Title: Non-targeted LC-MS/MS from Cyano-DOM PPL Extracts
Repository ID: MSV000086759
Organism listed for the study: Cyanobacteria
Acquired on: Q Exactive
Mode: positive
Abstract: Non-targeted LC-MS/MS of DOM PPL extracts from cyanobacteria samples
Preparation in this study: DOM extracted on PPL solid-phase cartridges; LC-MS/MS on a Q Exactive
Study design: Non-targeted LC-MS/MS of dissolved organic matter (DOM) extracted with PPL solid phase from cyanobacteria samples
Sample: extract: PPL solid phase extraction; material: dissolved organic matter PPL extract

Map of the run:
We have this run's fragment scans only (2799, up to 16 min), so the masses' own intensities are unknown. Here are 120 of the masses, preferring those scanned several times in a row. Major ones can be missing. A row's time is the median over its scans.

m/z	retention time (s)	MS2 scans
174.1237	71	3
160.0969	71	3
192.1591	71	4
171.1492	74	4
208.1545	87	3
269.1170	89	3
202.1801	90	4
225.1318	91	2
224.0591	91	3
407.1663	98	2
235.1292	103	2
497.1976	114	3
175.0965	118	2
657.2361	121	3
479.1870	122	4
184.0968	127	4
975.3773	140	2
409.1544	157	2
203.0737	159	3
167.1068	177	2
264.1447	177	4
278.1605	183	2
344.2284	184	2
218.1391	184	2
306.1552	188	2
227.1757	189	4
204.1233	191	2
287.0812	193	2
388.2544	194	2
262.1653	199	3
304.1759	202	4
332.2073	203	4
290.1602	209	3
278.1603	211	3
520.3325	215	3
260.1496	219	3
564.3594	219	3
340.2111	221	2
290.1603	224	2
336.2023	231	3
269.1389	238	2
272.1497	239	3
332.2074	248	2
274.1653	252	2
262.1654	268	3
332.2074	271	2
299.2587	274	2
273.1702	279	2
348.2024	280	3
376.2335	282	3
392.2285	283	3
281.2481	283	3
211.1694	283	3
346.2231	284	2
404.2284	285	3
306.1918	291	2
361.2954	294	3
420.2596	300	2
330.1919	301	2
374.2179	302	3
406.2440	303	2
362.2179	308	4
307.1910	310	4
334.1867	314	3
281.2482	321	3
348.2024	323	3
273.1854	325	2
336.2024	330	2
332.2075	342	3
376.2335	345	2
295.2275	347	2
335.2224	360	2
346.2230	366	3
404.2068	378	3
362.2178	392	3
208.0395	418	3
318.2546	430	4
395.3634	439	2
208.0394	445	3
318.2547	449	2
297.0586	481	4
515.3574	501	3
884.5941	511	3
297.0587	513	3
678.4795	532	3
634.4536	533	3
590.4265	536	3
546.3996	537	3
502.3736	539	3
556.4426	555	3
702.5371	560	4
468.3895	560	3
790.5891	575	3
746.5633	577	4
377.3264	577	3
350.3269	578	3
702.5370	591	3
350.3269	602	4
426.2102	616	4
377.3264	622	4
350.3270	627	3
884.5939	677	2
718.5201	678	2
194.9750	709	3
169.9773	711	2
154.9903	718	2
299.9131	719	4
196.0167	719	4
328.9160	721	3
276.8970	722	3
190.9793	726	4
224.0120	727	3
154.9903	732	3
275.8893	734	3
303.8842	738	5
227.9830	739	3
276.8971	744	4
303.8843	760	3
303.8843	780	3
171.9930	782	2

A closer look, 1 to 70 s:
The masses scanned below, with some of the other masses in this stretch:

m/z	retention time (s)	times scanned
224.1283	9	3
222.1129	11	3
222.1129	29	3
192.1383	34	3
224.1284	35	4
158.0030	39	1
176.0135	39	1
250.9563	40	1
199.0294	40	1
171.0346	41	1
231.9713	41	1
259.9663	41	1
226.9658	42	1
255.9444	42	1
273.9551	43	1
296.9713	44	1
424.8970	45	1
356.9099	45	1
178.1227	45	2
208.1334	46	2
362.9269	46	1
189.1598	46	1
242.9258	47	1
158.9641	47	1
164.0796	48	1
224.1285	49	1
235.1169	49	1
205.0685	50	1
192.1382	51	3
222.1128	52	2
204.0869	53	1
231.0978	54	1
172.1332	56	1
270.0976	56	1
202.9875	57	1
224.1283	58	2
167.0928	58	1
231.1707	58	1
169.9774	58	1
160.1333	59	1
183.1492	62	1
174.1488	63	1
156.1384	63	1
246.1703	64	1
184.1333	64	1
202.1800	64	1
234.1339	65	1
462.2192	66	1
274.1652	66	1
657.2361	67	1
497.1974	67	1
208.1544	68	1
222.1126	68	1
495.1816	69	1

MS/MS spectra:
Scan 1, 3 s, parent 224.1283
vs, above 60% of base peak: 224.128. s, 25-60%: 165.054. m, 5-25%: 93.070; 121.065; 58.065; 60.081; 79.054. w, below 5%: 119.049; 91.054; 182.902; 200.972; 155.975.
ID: The ion is C12H18NO3+. Estimated probability 1.00.
Chance of each structure for C12H18NO3 [M]+:
- tyrosine betaine, C[N+](C)(C)C(Cc1ccc(O)cc1)C(=O)O 10%
- C[N+](C)(C)CC(OC(=O)O)c1ccccc1 (in silico) 5%
- something else 85%
Annotated peaks:
- 224.128: precursor
- 165.054: C9H9O3+ loss of C3H9N
- 121.065: C8H9O+
- 119.049: C8H7O+
- 93.070: C7H9+
- 91.054: C7H7+
- 79.054: C6H7+
- 60.081: C3H10N+
- 58.065: C3H8N+

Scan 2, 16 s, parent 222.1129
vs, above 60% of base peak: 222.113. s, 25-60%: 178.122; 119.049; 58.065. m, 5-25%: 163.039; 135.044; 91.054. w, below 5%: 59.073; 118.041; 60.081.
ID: The ion is C12H16NO3+. Estimated probability 1.00.
Chance of each structure for C12H16NO3 [M]+:
- C[N+](C)(C)CC(=O)c1ccc(C(=O)O)cc1 (in silico) 9%
- C[N+](C)(C)C(C(=O)O)C(=O)c1ccccc1 (in silico) 7%
- something else 84%
Annotated peaks:
- 222.113: precursor
- 178.122: C11H16NO+ loss of CO2
- 163.039: C9H7O3+ loss of C3H9N
- 135.044: C8H7O2+ loss of C4H9NO
- 119.049: C8H7O+
- 91.054: C7H7+
- 60.081: C3H10N+
- 58.065: C3H8N+

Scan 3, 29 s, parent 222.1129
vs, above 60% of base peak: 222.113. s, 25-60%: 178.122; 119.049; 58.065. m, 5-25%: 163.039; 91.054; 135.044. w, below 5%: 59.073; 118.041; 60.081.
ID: The ion is C12H16NO3+. Estimated probability 1.00.
Chance of each structure for C12H16NO3 [M]+:
- C[N+](C)(C)CC(=O)c1ccc(C(=O)O)cc1 (in silico) 9%
- C[N+](C)(C)C(C(=O)O)C(=O)c1ccccc1 (in silico) 7%
- something else 84%
Annotated peaks:
- 222.113: precursor
- 178.122: C11H16NO+ loss of CO2
- 163.039: C9H7O3+ loss of C3H9N
- 135.044: C8H7O2+ loss of C4H9NO
- 119.049: C8H7O+
- 91.054: C7H7+
- 58.065: C3H8N+

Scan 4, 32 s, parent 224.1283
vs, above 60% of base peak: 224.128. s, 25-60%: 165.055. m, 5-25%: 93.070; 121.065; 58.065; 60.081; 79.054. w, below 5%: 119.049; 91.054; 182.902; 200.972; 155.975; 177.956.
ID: The ion is C12H18NO3+. Estimated probability 1.00.
Chance of each structure for C12H18NO3 [M]+:
- tyrosine betaine, C[N+](C)(C)C(Cc1ccc(O)cc1)C(=O)O 10%
- C[N+](C)(C)CC(OC(=O)O)c1ccccc1 (in silico) 5%
- something else 85%
Annotated peaks:
- 224.128: precursor
- 165.055: C9H9O3+ loss of C3H9N
- 121.065: C8H9O+
- 119.049: C8H7O+
- 93.070: C7H9+
- 91.054: C7H7+
- 79.054: C6H7+
- 60.081: C3H10N+
- 58.065: C3H8N+

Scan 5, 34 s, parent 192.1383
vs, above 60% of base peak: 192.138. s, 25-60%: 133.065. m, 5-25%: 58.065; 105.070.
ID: The ion is C12H18NO+. Estimated probability 0.91.
Annotated peaks:
- 192.138: precursor
- 133.065: C9H9O+ loss of C3H9N
- 105.070: C8H9+ loss of C4H9NO
- 58.065: C3H8N+

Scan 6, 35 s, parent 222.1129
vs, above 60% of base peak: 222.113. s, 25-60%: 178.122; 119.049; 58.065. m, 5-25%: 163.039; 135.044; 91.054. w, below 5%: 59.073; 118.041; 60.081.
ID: The ion is C12H16NO3+. Estimated probability 1.00.
Chance of each structure for C12H16NO3 [M]+:
- C[N+](C)(C)CC(=O)c1ccc(C(=O)O)cc1 (in silico) 9%
- C[N+](C)(C)C(C(=O)O)C(=O)c1ccccc1 (in silico) 7%
- something else 84%
Annotated peaks:
- 222.113: precursor
- 178.122: C11H16NO+ loss of CO2
- 163.039: C9H7O3+ loss of C3H9N
- 135.044: C8H7O2+ loss of C4H9NO
- 119.049: C8H7O+
- 91.054: C7H7+
- 58.065: C3H8N+

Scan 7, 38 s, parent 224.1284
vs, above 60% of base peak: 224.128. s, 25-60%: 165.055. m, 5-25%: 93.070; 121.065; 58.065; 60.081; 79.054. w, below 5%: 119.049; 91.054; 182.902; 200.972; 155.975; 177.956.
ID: The ion is C12H18NO3+. Estimated probability 1.00.
Chance of each structure for C12H18NO3 [M]+:
- tyrosine betaine, C[N+](C)(C)C(Cc1ccc(O)cc1)C(=O)O 10%
- C[N+](C)(C)CC(OC(=O)O)c1ccccc1 (in silico) 5%
- something else 85%
Annotated peaks:
- 224.128: precursor
- 165.055: C9H9O3+ loss of C3H9N
- 121.065: C8H9O+
- 119.049: C8H7O+
- 93.070: C7H9+
- 91.054: C7H7+
- 79.054: C6H7+
- 60.081: C3H10N+
- 58.065: C3H8N+

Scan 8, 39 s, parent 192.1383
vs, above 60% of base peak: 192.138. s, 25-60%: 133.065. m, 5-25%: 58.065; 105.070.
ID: The ion is C12H18NO+. Estimated probability 0.91.
Annotated peaks:
- 192.138: precursor
- 133.065: C9H9O+ loss of C3H9N
- 105.070: C8H9+ loss of C4H9NO
- 58.065: C3H8N+

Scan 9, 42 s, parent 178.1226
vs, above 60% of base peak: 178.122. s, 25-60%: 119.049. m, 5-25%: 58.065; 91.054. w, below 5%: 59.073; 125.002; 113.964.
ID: The ion is C11H16NO+. Estimated probability 1.00. Class: Benzene and substituted derivatives.
Chance of each structure for C11H16NO [M]+:
- (3-formylphenyl)methyl-trimethylazanium, C[N+](C)(C)Cc1cccc(C=O)c1 18%
- (2-formylphenyl)methyl-trimethylazanium, C[N+](C)(C)Cc1ccccc1C=O 18%
- trimethyl(phenacyl)azanium, C[N+](C)(C)CC(=O)c1ccccc1 16%
- (4-formylphenyl)methyl-trimethylazanium, C[N+](C)(C)Cc1ccc(C=O)cc1 4%
- something else 44%
Annotated peaks:
- 178.122: precursor
- 119.049: C8H7O+ loss of C3H9N
- 91.054: C7H7+ loss of C4H9NO
- 58.065: C3H8N+

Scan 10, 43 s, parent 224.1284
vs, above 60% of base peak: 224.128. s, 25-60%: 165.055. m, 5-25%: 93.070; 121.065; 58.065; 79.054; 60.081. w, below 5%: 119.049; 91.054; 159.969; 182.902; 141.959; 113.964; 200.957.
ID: The ion is C12H18NO3+. Estimated probability 1.00.
Chance of each structure for C12H18NO3 [M]+:
- tyrosine betaine, C[N+](C)(C)C(Cc1ccc(O)cc1)C(=O)O 10%
- C[N+](C)(C)CC(OC(=O)O)c1ccccc1 (in silico) 5%
- something else 85%
Annotated peaks:
- 224.128: precursor
- 165.055: C9H9O3+ loss of C3H9N
- 121.065: C8H9O+
- 119.049: C8H7O+
- 93.070: C7H9+
- 91.054: C7H7+
- 79.054: C6H7+
- 60.081: C3H10N+
- 58.065: C3H8N+

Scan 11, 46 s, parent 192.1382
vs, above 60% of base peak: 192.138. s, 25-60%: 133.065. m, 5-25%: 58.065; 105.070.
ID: The ion is C12H18NO+. Estimated probability 0.91.
Annotated peaks:
- 192.138: precursor
- 133.065: C9H9O+ loss of C3H9N
- 105.070: C8H9+ loss of C4H9NO
- 58.065: C3H8N+

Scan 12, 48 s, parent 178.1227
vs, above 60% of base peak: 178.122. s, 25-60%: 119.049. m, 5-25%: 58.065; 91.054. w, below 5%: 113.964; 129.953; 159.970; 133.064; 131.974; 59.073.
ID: The ion is C11H16NO+. Estimated probability 1.00.
Chance of each structure for C11H16NO [M]+:
- (3-formylphenyl)methyl-trimethylazanium, C[N+](C)(C)Cc1cccc(C=O)c1 9%
- (2-formylphenyl)methyl-trimethylazanium, C[N+](C)(C)Cc1ccccc1C=O 9%
- trimethyl(phenacyl)azanium, C[N+](C)(C)CC(=O)c1ccccc1 9%
- (4-formylphenyl)methyl-trimethylazanium, C[N+](C)(C)Cc1ccc(C=O)cc1 4%
- something else 69%
Annotated peaks:
- 178.122: precursor
- 119.049: C8H7O+ loss of C3H9N
- 91.054: C7H7+ loss of C4H9NO
- 58.065: C3H8N+

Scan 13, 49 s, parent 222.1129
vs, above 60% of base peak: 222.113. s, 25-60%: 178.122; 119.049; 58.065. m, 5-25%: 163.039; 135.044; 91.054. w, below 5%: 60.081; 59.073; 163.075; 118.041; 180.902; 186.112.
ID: The ion is C12H16NO3+. Estimated probability 1.00.
Chance of each structure for C12H16NO3 [M]+:
- C[N+](C)(C)CC(=O)c1ccc(C(=O)O)cc1 (in silico) 9%
- C[N+](C)(C)C(C(=O)O)C(=O)c1ccccc1 (in silico) 7%
- something else 84%
Annotated peaks:
- 222.113: precursor
- 178.122: C11H16NO+ loss of CO2
- 163.075: C10H11O2+ loss of C2H5NO
- 163.039: C9H7O3+ loss of C3H9N
- 135.044: C8H7O2+ loss of C4H9NO
- 119.049: C8H7O+
- 91.054: C7H7+
- 60.081: C3H10N+
- 58.065: C3H8N+

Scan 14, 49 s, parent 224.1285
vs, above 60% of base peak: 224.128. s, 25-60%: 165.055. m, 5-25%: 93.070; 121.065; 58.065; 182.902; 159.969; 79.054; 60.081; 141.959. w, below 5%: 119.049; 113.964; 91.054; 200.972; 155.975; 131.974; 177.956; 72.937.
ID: The ion is C12H18NO3+. Estimated probability 1.00.
Annotated peaks:
- 224.128: precursor
- 165.055: C9H9O3+ loss of C3H9N
- 121.065: C8H9O+
- 119.049: C8H7O+
- 93.070: C7H9+
- 91.054: C7H7+
- 79.054: C6H7+
- 60.081: C3H10N+
- 58.065: C3H8N+

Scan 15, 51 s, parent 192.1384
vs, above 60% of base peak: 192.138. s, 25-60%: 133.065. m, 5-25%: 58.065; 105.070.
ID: The ion is C12H18NO+. Estimated probability 0.91.
Annotated peaks:
- 192.138: precursor
- 133.065: C9H9O+ loss of C3H9N
- 105.070: C8H9+ loss of C4H9NO
- 58.065: C3H8N+

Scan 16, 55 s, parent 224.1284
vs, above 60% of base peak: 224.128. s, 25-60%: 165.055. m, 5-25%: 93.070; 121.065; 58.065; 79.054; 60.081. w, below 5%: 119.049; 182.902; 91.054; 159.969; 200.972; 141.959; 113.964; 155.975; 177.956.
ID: The ion is C12H18NO3+. Estimated probability 1.00.
Annotated peaks:
- 224.128: precursor
- 165.055: C9H9O3+ loss of C3H9N
- 121.065: C8H9O+
- 119.049: C8H7O+
- 93.070: C7H9+
- 91.054: C7H7+
- 79.054: C6H7+
- 60.081: C3H10N+
- 58.065: C3H8N+

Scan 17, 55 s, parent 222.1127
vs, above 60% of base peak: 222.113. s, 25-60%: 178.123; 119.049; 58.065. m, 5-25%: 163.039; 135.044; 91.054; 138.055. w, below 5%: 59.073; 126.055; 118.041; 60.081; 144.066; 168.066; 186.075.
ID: The ion is C12H16NO3+. Estimated probability 1.00.
Chance of each structure for C12H16NO3 [M]+:
- C[N+](C)(C)CC(=O)c1ccc(C(=O)O)cc1 (in silico) 9%
- C[N+](C)(C)C(C(=O)O)C(=O)c1ccccc1 (in silico) 7%
- something else 84%
Annotated peaks:
- 222.113: precursor
- 178.123: C11H16NO+ loss of CO2
- 168.066: C8H10NO3+ loss of C4H6
- 163.039: C9H7O3+ loss of C3H9N
- 144.066: C6H10NO3+ loss of C6H6
- 138.055: C7H8NO2+ loss of C5H8O
- 135.044: C8H7O2+ loss of C4H9NO
- 126.055: C6H8NO2+ loss of C6H8O
- 119.049: C8H7O+
- 91.054: C7H7+
- 60.081: C3H10N+
- 58.065: C3H8N+

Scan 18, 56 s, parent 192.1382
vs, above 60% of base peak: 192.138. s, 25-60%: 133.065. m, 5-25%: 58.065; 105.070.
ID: The ion is C12H18NO+. Estimated probability 0.91.
Annotated peaks:
- 192.138: precursor
- 133.065: C9H9O+ loss of C3H9N
- 105.070: C8H9+ loss of C4H9NO
- 58.065: C3H8N+

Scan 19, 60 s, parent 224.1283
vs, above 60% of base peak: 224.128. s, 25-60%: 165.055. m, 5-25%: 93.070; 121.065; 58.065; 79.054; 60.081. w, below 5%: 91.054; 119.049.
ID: The ion is C12H18NO3+. Estimated probability 1.00.
Chance of each structure for C12H18NO3 [M]+:
- tyrosine betaine, C[N+](C)(C)C(Cc1ccc(O)cc1)C(=O)O 10%
- C[N+](C)(C)CC(OC(=O)O)c1ccccc1 (in silico) 5%
- something else 85%
Annotated peaks:
- 224.128: precursor
- 165.055: C9H9O3+ loss of C3H9N
- 121.065: C8H9O+
- 119.049: C8H7O+
- 93.070: C7H9+
- 91.054: C7H7+
- 79.054: C6H7+
- 60.081: C3H10N+
- 58.065: C3H8N+

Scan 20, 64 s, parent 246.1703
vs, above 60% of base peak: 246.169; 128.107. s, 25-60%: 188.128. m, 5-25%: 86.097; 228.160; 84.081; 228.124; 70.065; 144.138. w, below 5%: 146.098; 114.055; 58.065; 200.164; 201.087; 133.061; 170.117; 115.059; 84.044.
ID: The ion is C12H24NO4+. Estimated probability 0.97.
Annotated peaks:
- 246.169: precursor
- 228.160: C12H22NO3+ loss of H2O
- 188.128: C9H18NO3+ loss of C3H6O
- 144.138: C8H18NO+
- 128.107: C7H14NO+
- 114.055: C5H8NO2+
- 86.097: C5H12N+
- 84.081: C5H10N+
- 70.065: C4H8N+
- 58.065: C3H8N+

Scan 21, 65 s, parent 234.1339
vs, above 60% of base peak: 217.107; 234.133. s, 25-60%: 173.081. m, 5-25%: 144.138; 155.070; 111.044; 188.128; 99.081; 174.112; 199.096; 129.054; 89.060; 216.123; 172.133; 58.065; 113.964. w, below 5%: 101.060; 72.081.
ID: The ion is C10H20NO5+. Estimated probability 1.00.
Annotated peaks:
- 234.133: precursor
- 217.107: C10H17O5+ loss of NH3
- 216.123: C10H18NO4+ loss of H2O
- 199.096: C10H15O4+ loss of H2O + NH3
- 188.128: C9H18NO3+ loss of CH2O2
- 174.112: C8H16NO3+ loss of C2H4O2
- 173.081: C8H13O4+ loss of C2H7NO
- 172.133: C9H18NO2+ loss of CH2O3
- 155.070: C8H11O3+
- 129.054: C6H9O3+
- 111.044: C6H7O2+
- 101.060: C5H9O2+
- 99.081: C6H11O+
- 89.060: C4H9O2+

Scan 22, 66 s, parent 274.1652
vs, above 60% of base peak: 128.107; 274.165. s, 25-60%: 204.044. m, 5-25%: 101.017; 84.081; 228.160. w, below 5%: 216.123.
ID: The ion is C13H24NO5+. Estimated probability 0.96.
Annotated peaks:
- 274.165: precursor
- 228.160: C12H22NO3+ loss of CH2O2
- 128.107: C7H14NO+
- 84.081: C5H10N+

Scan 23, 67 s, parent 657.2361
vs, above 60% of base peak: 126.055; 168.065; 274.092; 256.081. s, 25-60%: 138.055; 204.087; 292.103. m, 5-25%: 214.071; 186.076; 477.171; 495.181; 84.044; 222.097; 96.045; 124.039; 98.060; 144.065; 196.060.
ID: The ion is C25H41N2O18+. Estimated probability 1.00. Class: Organooxygen compounds.
Annotated peaks:
- 495.181: C19H31N2O13+
- 477.171: C19H29N2O12+
- 292.103: C11H18NO8+
- 274.092: C11H16NO7+
- 256.081: C11H14NO6+
- 222.097: C8H16NO6+
- 214.071: C9H12NO5+
- 204.087: C8H14NO5+
- 196.060: C9H10NO4+
- 186.076: C8H12NO4+
- 168.065: C8H10NO3+
- 144.065: C6H10NO3+
- 138.055: C7H8NO2+
- 126.055: C6H8NO2+
- 124.039: C6H6NO2+
- 98.060: C5H8NO+
- 96.045: C5H6NO+
- 84.044: C4H6NO+

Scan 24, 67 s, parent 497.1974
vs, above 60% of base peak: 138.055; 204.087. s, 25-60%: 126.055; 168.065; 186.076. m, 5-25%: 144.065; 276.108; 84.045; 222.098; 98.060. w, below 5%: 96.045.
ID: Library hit: (NAG)(NAM)-None; C19H32N2O13; [M+H]+; CC(=O)NC1C(OC2C(CO)OC(O)C(NC(C)=O)C2OC(C)C(=O)O)OC(CO)C(O)C1O.
Annotated peaks:
- 276.108: C11H18NO7+ from *C1C(CO)OC(O)C(NC(C)=O)C1OC(C)C(=O)O
- 204.087: C8H14NO5+ HexNAc oxonium
- 186.076: C8H12NO4+
- 168.065: C8H10NO3+
- 144.065: C6H10NO3+
- 138.055: C7H8NO2+
- 126.055: C6H8NO2+
- 98.060: C5H8NO+
- 84.045: C4H6NO+

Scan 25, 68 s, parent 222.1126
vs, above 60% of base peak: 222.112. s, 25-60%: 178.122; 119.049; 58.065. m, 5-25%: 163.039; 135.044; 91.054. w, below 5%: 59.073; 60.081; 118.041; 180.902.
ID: The ion is C12H16NO3+. Estimated probability 1.00.
Chance of each structure for C12H16NO3 [M]+:
- C[N+](C)(C)CC(=O)c1ccc(C(=O)O)cc1 (in silico) 9%
- C[N+](C)(C)C(C(=O)O)C(=O)c1ccccc1 (in silico) 7%
- something else 84%
Annotated peaks:
- 222.112: precursor
- 178.122: C11H16NO+ loss of CO2
- 163.039: C9H7O3+ loss of C3H9N
- 135.044: C8H7O2+ loss of C4H9NO
- 119.049: C8H7O+
- 91.054: C7H7+
- 60.081: C3H10N+
- 58.065: C3H8N+

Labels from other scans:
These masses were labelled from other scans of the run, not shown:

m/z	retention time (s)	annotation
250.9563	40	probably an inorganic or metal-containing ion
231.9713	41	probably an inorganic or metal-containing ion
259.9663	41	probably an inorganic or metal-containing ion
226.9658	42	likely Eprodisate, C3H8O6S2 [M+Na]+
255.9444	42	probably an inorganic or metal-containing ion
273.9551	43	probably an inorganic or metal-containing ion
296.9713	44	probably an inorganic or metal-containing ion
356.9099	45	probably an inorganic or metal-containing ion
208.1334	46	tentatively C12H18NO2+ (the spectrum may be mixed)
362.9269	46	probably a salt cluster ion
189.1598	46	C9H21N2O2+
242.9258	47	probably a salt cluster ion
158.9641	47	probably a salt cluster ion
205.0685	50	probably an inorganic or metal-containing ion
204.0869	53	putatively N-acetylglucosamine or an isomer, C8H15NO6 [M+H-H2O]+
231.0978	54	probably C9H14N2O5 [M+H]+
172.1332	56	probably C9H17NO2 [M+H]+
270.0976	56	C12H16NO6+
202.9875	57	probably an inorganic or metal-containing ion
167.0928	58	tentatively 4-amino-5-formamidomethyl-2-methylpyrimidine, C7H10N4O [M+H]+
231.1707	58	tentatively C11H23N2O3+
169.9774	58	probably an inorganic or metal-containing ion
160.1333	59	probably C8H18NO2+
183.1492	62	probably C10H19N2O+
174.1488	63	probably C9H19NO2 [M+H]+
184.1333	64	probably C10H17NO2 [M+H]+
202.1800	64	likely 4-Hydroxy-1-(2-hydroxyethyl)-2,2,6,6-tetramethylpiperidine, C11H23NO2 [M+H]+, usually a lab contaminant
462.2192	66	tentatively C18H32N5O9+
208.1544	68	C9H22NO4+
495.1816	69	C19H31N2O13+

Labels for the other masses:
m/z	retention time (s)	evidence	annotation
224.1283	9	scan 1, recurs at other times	C12H18NO3+ (perhaps background, or a peak's tail)
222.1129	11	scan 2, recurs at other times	C12H16NO3+ (perhaps background, or a peak's tail)
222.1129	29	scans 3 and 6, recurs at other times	C12H16NO3+ (perhaps background, or a peak's tail)
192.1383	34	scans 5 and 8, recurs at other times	C12H18NO+ (perhaps background, or a peak's tail)
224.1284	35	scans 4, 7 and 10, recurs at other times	C12H18NO3+ (perhaps background, or a peak's tail)
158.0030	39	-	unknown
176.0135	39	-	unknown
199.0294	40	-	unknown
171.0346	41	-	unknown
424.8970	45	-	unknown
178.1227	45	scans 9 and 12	C11H16NO+
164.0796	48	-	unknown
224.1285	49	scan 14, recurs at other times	C12H18NO3+ (perhaps background, or a peak's tail)
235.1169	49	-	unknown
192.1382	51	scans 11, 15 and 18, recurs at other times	C12H18NO+ (perhaps background, or a peak's tail)
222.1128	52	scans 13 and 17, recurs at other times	C12H16NO3+ (perhaps background, or a peak's tail)
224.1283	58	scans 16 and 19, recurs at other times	C12H18NO3+ (perhaps background, or a peak's tail)
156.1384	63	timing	probably [M+H-H2O]+ of the molecule that gives 174.1488 (C9H19NO2)
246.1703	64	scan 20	C12H24NO4+
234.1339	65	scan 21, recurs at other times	C10H20NO5+ (perhaps background, or a peak's tail)
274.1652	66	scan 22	C13H24NO5+
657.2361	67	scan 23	C25H41N2O18+
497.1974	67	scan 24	putatively (NAG)(NAM)-None, C19H32N2O13 [M+H]+
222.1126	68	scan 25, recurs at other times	C12H16NO3+ (perhaps background, or a peak's tail)

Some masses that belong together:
- At 63 s, 2 masses probably come from one molecule, C9H19NO2: 174.1488 [M+H]+ and 156.1384 [M+H-H2O]+.